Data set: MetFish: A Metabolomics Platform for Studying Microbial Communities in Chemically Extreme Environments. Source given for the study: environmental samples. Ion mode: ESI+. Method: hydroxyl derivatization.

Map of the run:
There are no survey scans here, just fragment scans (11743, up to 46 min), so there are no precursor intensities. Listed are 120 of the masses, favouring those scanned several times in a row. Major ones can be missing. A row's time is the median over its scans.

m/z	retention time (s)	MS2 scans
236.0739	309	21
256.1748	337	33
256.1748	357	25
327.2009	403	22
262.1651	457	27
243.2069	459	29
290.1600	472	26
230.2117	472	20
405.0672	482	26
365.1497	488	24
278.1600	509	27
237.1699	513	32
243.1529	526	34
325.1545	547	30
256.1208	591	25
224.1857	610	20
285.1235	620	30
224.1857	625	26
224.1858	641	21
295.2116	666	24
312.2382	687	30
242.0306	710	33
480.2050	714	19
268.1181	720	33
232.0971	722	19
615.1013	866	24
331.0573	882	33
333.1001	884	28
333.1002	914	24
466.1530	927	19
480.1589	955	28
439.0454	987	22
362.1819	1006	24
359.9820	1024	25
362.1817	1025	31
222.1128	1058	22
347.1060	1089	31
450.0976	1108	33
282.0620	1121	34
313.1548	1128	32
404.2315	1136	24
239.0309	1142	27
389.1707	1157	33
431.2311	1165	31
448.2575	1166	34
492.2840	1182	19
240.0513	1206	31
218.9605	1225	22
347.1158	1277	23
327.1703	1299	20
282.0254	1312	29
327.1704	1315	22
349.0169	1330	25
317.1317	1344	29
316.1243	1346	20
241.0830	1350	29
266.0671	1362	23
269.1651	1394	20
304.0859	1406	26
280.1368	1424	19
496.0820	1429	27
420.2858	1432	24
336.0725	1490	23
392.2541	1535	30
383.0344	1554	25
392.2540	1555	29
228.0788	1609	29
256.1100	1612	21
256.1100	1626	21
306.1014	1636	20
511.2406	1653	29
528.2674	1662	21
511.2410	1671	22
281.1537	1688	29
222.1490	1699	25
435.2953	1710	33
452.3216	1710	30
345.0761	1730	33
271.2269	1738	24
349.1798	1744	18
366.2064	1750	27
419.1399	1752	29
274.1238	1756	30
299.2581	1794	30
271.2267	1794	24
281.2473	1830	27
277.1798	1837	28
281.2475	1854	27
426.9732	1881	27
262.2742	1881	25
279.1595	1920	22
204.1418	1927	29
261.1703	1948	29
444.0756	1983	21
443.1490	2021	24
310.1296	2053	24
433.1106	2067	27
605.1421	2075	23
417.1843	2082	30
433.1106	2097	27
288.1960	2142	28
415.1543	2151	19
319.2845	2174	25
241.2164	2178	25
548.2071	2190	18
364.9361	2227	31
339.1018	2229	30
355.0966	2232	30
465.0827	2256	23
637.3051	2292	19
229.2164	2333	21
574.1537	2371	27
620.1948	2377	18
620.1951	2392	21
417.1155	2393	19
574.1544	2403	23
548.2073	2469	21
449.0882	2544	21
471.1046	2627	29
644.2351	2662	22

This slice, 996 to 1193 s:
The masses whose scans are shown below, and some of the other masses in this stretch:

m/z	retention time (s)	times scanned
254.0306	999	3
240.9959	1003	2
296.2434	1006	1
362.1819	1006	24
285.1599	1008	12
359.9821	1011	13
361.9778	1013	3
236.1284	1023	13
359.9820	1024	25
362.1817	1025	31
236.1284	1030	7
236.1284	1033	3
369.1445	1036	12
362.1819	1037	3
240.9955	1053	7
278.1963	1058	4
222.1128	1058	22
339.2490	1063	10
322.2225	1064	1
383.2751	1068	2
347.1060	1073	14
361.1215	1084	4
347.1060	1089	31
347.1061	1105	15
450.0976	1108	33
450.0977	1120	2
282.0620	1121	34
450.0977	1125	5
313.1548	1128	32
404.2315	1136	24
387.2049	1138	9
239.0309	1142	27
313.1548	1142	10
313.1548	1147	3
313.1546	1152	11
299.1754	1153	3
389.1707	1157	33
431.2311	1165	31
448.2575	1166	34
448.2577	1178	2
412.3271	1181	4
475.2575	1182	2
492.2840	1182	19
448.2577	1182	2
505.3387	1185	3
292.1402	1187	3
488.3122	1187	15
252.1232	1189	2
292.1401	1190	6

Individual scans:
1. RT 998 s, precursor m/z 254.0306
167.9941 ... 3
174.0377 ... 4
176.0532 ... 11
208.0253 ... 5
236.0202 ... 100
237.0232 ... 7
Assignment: C11H12NO2S2+; most likely C11H11NO2S2 as [M+H]+. No structure assigned.
Structure candidates for C11H11NO2S2 [M+H]+, most likely first:
  4-(1,3-benzothiazol-2-ylsulfanyl)butanoic acid, O=C(O)CCCSc1nc2ccccc2s1 (0.23)
  O=C(O)CCCn1c(=S)sc2ccccc21 (in silico) (0.10)
  4-(2-sulfanylidene-3H-1,3-benzothiazol-5-yl)butanoic acid, O=C(O)CCCc1ccc2sc(=S)[nH]c2c1 (0.06)
  none of these (0.61)
Peak assignments:
  236.0202 C11H10NOS2+
  208.0253 C10H10NS2+
  176.0532 C10H10NS+

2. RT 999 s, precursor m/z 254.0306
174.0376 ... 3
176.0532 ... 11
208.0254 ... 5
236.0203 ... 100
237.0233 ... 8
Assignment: C11H12NO2S2+; most likely C11H11NO2S2 as [M+H]+. No structure assigned.
Structure candidates for C11H11NO2S2 [M+H]+, most likely first:
  4-(1,3-benzothiazol-2-ylsulfanyl)butanoic acid, O=C(O)CCCSc1nc2ccccc2s1 (0.23)
  O=C(O)CCCn1c(=S)sc2ccccc21 (in silico) (0.10)
  4-(2-sulfanylidene-3H-1,3-benzothiazol-5-yl)butanoic acid, O=C(O)CCCc1ccc2sc(=S)[nH]c2c1 (0.06)
  none of these (0.61)
Peak assignments:
  236.0203 C11H10NOS2+
  208.0254 C10H10NS2+
  176.0532 C10H10NS+

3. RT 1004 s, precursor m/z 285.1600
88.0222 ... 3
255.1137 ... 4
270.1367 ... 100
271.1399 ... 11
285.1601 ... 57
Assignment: C17H21N2O2+; most likely C17H20N2O2 as [M+H]+. No structure assigned.
Peak assignments:
  285.1601 C17H21N2O2+ precursor
  270.1367 C16H18N2O2+•
  255.1137 C15H15N2O2+

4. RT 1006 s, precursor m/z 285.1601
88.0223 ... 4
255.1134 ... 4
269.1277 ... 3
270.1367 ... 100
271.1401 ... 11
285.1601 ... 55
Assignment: C17H21N2O2+; most likely C17H20N2O2 as [M+H]+. No structure assigned.
Peak assignments:
  285.1601 C17H21N2O2+ precursor
  270.1367 C16H18N2O2+•
  255.1134 C15H15N2O2+

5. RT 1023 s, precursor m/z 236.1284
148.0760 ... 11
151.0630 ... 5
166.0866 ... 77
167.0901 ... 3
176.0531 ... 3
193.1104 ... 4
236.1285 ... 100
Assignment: C13H18NO3+; most likely C13H17NO3 as [M+H]+. No structure assigned.
Structure candidates for C13H17NO3 [M+H]+, most likely first:
  CN(C)c1ccc(C(=O)OCC=CCO)cc1 (in silico) (0.09)
  CC(=O)C(C)OC(=O)c1ccc(N(C)C)cc1 (in silico) (0.03)
  none of these (0.88)
Peak assignments:
  236.1285 C13H18NO3+ precursor
  166.0866 C9H12NO2+
  148.0760 C9H10NO+

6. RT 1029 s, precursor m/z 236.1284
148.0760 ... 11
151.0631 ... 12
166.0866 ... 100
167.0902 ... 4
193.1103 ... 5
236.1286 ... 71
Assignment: C13H18NO3+; most likely C13H17NO3 as [M+H]+. No structure assigned.
Structure candidates for C13H17NO3 [M+H]+, most likely first:
  CN(C)c1ccc(C(=O)OCC=CCO)cc1 (in silico) (0.09)
  CC(=O)C(C)OC(=O)c1ccc(N(C)C)cc1 (in silico) (0.03)
  none of these (0.88)
Peak assignments:
  236.1286 C13H18NO3+ precursor
  166.0866 C9H12NO2+
  151.0631 C8H9NO2+•
  148.0760 C9H10NO+

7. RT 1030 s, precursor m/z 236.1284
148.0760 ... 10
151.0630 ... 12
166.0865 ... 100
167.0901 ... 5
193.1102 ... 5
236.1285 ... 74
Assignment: C13H18NO3+; most likely C13H17NO3 as [M+H]+. No structure assigned.
Structure candidates for C13H17NO3 [M+H]+, most likely first:
  CN(C)c1ccc(C(=O)OCC=CCO)cc1 (in silico) (0.09)
  CC(=O)C(C)OC(=O)c1ccc(N(C)C)cc1 (in silico) (0.03)
  none of these (0.88)
Peak assignments:
  236.1285 C13H18NO3+ precursor
  166.0865 C9H12NO2+
  151.0630 C8H9NO2+•
  148.0760 C9H10NO+

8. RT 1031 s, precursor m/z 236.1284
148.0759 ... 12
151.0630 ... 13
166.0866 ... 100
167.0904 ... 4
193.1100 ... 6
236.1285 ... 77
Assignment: C13H18NO3+; most likely C13H17NO3 as [M+H]+. No structure assigned.
Structure candidates for C13H17NO3 [M+H]+, most likely first:
  CN(C)c1ccc(C(=O)OCC=CCO)cc1 (in silico) (0.09)
  CC(=O)C(C)OC(=O)c1ccc(N(C)C)cc1 (in silico) (0.03)
  none of these (0.88)
Peak assignments:
  236.1285 C13H18NO3+ precursor
  166.0866 C9H12NO2+
  151.0630 C8H9NO2+•
  148.0759 C9H10NO+

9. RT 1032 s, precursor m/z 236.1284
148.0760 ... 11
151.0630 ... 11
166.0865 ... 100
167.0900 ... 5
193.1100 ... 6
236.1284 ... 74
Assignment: C13H18NO3+; most likely C13H17NO3 as [M+H]+. No structure assigned.
Structure candidates for C13H17NO3 [M+H]+, most likely first:
  CN(C)c1ccc(C(=O)OCC=CCO)cc1 (in silico) (0.09)
  CC(=O)C(C)OC(=O)c1ccc(N(C)C)cc1 (in silico) (0.03)
  none of these (0.88)
Peak assignments:
  236.1284 C13H18NO3+ precursor
  166.0865 C9H12NO2+
  151.0630 C8H9NO2+•
  148.0760 C9H10NO+

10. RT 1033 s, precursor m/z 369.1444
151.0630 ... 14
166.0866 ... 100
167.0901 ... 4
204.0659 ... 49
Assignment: C20H21N2O5+ fits the precursor's mass; [M+H]+ of C20H20N2O5. Structure not assigned.
Peak assignments:
  204.0659 C11H10NO3+
  166.0866 C9H12NO2+
  151.0630 C8H9NO2+•

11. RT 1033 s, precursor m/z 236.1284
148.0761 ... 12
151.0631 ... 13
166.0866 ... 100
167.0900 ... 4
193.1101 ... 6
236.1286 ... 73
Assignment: C13H18NO3+; most likely C13H17NO3 as [M+H]+. No structure assigned.
Structure candidates for C13H17NO3 [M+H]+, most likely first:
  CN(C)c1ccc(C(=O)OCC=CCO)cc1 (in silico) (0.09)
  CC(=O)C(C)OC(=O)c1ccc(N(C)C)cc1 (in silico) (0.03)
  none of these (0.88)
Peak assignments:
  236.1286 C13H18NO3+ precursor
  166.0866 C9H12NO2+
  151.0631 C8H9NO2+•
  148.0761 C9H10NO+

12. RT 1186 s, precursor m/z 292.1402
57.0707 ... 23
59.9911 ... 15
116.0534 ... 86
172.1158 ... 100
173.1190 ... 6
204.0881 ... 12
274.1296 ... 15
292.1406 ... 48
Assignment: Ion formula C13H26NO2S2+; adduct and structure open.
Peak assignments:
  292.1406 C13H26NO2S2+ precursor
  204.0881 C9H18NS2+
  172.1158 C9H18NS+
  116.0534 C5H10NS+
  59.9911 CH2NS+
  57.0707 C4H9+

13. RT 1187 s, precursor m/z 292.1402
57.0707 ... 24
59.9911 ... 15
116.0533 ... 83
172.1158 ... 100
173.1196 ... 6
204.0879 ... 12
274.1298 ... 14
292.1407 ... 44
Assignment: Ion formula C13H26NO2S2+; adduct and structure open.
Peak assignments:
  292.1407 C13H26NO2S2+ precursor
  274.1298 C13H24NOS2+
  204.0879 C9H18NS2+
  172.1158 C9H18NS+
  116.0533 C5H10NS+
  59.9911 CH2NS+
  57.0707 C4H9+

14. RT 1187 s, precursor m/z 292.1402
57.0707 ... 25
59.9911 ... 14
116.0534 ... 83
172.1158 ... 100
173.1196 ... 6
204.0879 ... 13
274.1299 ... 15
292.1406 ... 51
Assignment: Ion formula C13H26NO2S2+; adduct and structure open.
Peak assignments:
  292.1406 C13H26NO2S2+ precursor
  274.1299 C13H24NOS2+
  204.0879 C9H18NS2+
  172.1158 C9H18NS+
  116.0534 C5H10NS+
  59.9911 CH2NS+
  57.0707 C4H9+

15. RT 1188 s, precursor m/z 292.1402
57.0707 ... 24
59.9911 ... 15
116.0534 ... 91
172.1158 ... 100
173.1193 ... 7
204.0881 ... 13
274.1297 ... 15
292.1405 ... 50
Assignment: Ion formula C13H26NO2S2+; adduct and structure open.
Peak assignments:
  292.1405 C13H26NO2S2+ precursor
  204.0881 C9H18NS2+
  172.1158 C9H18NS+
  116.0534 C5H10NS+
  59.9911 CH2NS+
  57.0707 C4H9+

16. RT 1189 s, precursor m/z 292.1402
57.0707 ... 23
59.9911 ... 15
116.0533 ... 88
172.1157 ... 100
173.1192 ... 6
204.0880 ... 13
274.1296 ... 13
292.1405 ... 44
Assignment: Ion formula C13H26NO2S2+; adduct and structure open.
Peak assignments:
  292.1405 C13H26NO2S2+ precursor
  204.0880 C9H18NS2+
  172.1157 C9H18NS+
  116.0533 C5H10NS+
  59.9911 CH2NS+
  57.0707 C4H9+

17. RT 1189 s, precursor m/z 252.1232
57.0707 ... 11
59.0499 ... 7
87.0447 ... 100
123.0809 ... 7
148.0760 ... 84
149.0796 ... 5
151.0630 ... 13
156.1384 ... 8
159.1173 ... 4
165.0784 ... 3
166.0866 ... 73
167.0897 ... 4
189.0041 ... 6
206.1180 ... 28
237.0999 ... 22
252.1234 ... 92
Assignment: C13H18NO4+; most likely C13H17NO4 as [M+H]+. No structure assigned. Class: Benzene and substituted derivatives.
Peak assignments:
  252.1234 C13H18NO4+ precursor
  237.0999 C12H15NO4+•
  206.1180 C12H16NO2+
  166.0866 C9H12NO2+
  151.0630 C8H9NO2+•
  148.0760 C9H10NO+
  123.0809 C8H11O+
  87.0447 C4H7O2+
  59.0499 C3H7O+
  57.0707 C4H9+

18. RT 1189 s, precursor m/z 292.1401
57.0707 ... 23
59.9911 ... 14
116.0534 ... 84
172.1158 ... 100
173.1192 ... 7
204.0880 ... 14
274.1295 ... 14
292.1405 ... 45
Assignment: Ion formula C13H26NO2S2+; adduct and structure open.
Peak assignments:
  292.1405 C13H26NO2S2+ precursor
  204.0880 C9H18NS2+
  172.1158 C9H18NS+
  116.0534 C5H10NS+
  59.9911 CH2NS+
  57.0707 C4H9+

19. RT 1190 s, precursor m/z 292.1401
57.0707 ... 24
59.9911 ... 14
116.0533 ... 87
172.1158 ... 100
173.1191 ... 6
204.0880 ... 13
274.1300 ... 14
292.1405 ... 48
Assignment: Ion formula C13H26NO2S2+; adduct and structure open.
Peak assignments:
  292.1405 C13H26NO2S2+ precursor
  274.1300 C13H24NOS2+
  204.0880 C9H18NS2+
  172.1158 C9H18NS+
  116.0533 C5H10NS+
  59.9911 CH2NS+
  57.0707 C4H9+

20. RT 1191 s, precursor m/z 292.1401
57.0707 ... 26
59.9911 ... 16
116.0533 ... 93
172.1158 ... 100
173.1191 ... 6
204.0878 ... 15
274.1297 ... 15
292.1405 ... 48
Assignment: Ion formula C13H26NO2S2+; adduct and structure open.
Peak assignments:
  292.1405 C13H26NO2S2+ precursor
  204.0878 C9H18NS2+
  172.1158 C9H18NS+
  116.0533 C5H10NS+
  59.9911 CH2NS+
  57.0707 C4H9+

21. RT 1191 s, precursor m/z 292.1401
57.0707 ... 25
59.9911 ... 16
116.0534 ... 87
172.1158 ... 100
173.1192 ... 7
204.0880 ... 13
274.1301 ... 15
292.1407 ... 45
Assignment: Ion formula C13H26NO2S2+; adduct and structure open.
Peak assignments:
  292.1407 C13H26NO2S2+ precursor
  274.1301 C13H24NOS2+
  204.0880 C9H18NS2+
  172.1158 C9H18NS+
  116.0534 C5H10NS+
  59.9911 CH2NS+
  57.0707 C4H9+

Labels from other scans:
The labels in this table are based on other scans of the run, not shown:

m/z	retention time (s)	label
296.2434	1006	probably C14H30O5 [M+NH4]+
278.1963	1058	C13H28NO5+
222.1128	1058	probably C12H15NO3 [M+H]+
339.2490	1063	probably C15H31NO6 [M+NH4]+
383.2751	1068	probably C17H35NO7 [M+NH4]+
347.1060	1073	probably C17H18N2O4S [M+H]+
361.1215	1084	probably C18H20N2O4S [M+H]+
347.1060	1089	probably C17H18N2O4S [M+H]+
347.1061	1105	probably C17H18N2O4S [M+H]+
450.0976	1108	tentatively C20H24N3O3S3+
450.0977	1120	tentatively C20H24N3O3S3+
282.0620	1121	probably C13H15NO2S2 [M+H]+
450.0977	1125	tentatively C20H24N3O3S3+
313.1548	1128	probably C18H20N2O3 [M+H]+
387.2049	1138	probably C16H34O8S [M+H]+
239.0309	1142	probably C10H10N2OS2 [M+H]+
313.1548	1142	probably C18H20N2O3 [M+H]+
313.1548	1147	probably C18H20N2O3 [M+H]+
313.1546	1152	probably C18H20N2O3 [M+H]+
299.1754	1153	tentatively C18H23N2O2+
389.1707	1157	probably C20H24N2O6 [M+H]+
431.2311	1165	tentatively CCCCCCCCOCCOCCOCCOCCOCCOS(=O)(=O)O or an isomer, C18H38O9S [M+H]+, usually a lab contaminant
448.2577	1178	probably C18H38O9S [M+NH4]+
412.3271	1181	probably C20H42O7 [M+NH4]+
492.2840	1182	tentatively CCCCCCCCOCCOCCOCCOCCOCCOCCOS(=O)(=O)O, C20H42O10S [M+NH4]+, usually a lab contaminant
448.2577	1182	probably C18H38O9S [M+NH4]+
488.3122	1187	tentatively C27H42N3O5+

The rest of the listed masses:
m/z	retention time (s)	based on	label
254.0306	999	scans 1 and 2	probably C11H11NO2S2 [M+H]+
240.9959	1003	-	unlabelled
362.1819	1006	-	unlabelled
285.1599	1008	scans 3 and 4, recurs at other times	probably C17H20N2O2 [M+H]+ (perhaps background, or a peak's tail)
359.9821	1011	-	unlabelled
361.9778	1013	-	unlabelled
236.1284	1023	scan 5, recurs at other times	probably C13H17NO3 [M+H]+ (perhaps background, or a peak's tail)
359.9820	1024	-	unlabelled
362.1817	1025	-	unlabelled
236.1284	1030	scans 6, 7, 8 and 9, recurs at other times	probably C13H17NO3 [M+H]+ (perhaps background, or a peak's tail)
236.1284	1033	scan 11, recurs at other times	probably C13H17NO3 [M+H]+ (perhaps background, or a peak's tail)
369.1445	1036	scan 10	probably C20H20N2O5 [M+H]+
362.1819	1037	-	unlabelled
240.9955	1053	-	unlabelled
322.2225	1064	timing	probably [M+H]+ of the molecule that gives 339.2490 (C15H31NO6)
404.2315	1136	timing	probably [M+NH4]+ of the molecule that gives 387.2049 (C16H34O8S)
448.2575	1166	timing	probably [M+NH4]+ of the molecule that gives 431.2311 (tentatively CCCCCCCCOCCOCCOCCOCCOCCOS(=O)(=O)O or an isomer), usually a lab contaminant
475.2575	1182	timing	probably [M+H]+ of the molecule that gives 492.2840 (tentatively CCCCCCCCOCCOCCOCCOCCOCCOCCOS(=O)(=O)O), usually a lab contaminant
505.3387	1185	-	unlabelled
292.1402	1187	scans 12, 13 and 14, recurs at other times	C13H26NO2S2+ (perhaps background, or a peak's tail)
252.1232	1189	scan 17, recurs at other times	probably C13H17NO4 [M+H]+ (perhaps background, or a peak's tail)
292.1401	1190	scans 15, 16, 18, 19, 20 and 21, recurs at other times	C13H26NO2S2+ (perhaps background, or a peak's tail)

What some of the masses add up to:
- At 1063 s, 2 masses probably come from one molecule, C15H31NO6: 339.2490 [M+NH4]+ and 322.2225 [M+H]+.
- At 1138 s, 2 masses probably come from one molecule, C16H34O8S: 387.2049 [M+H]+ and 404.2315 [M+NH4]+.
- At 1165 s, 2 masses probably come from one molecule, tentatively CCCCCCCCOCCOCCOCCOCCOCCOS(=O)(=O)O or an isomer (C18H38O9S), usually a lab contaminant: 431.2311 [M+H]+ and 448.2575 [M+NH4]+.
- At 1182 s, 2 masses probably come from one molecule, tentatively CCCCCCCCOCCOCCOCCOCCOCCOCCOS(=O)(=O)O (C20H42O10S), usually a lab contaminant: 492.2840 [M+NH4]+ and 475.2575 [M+H]+.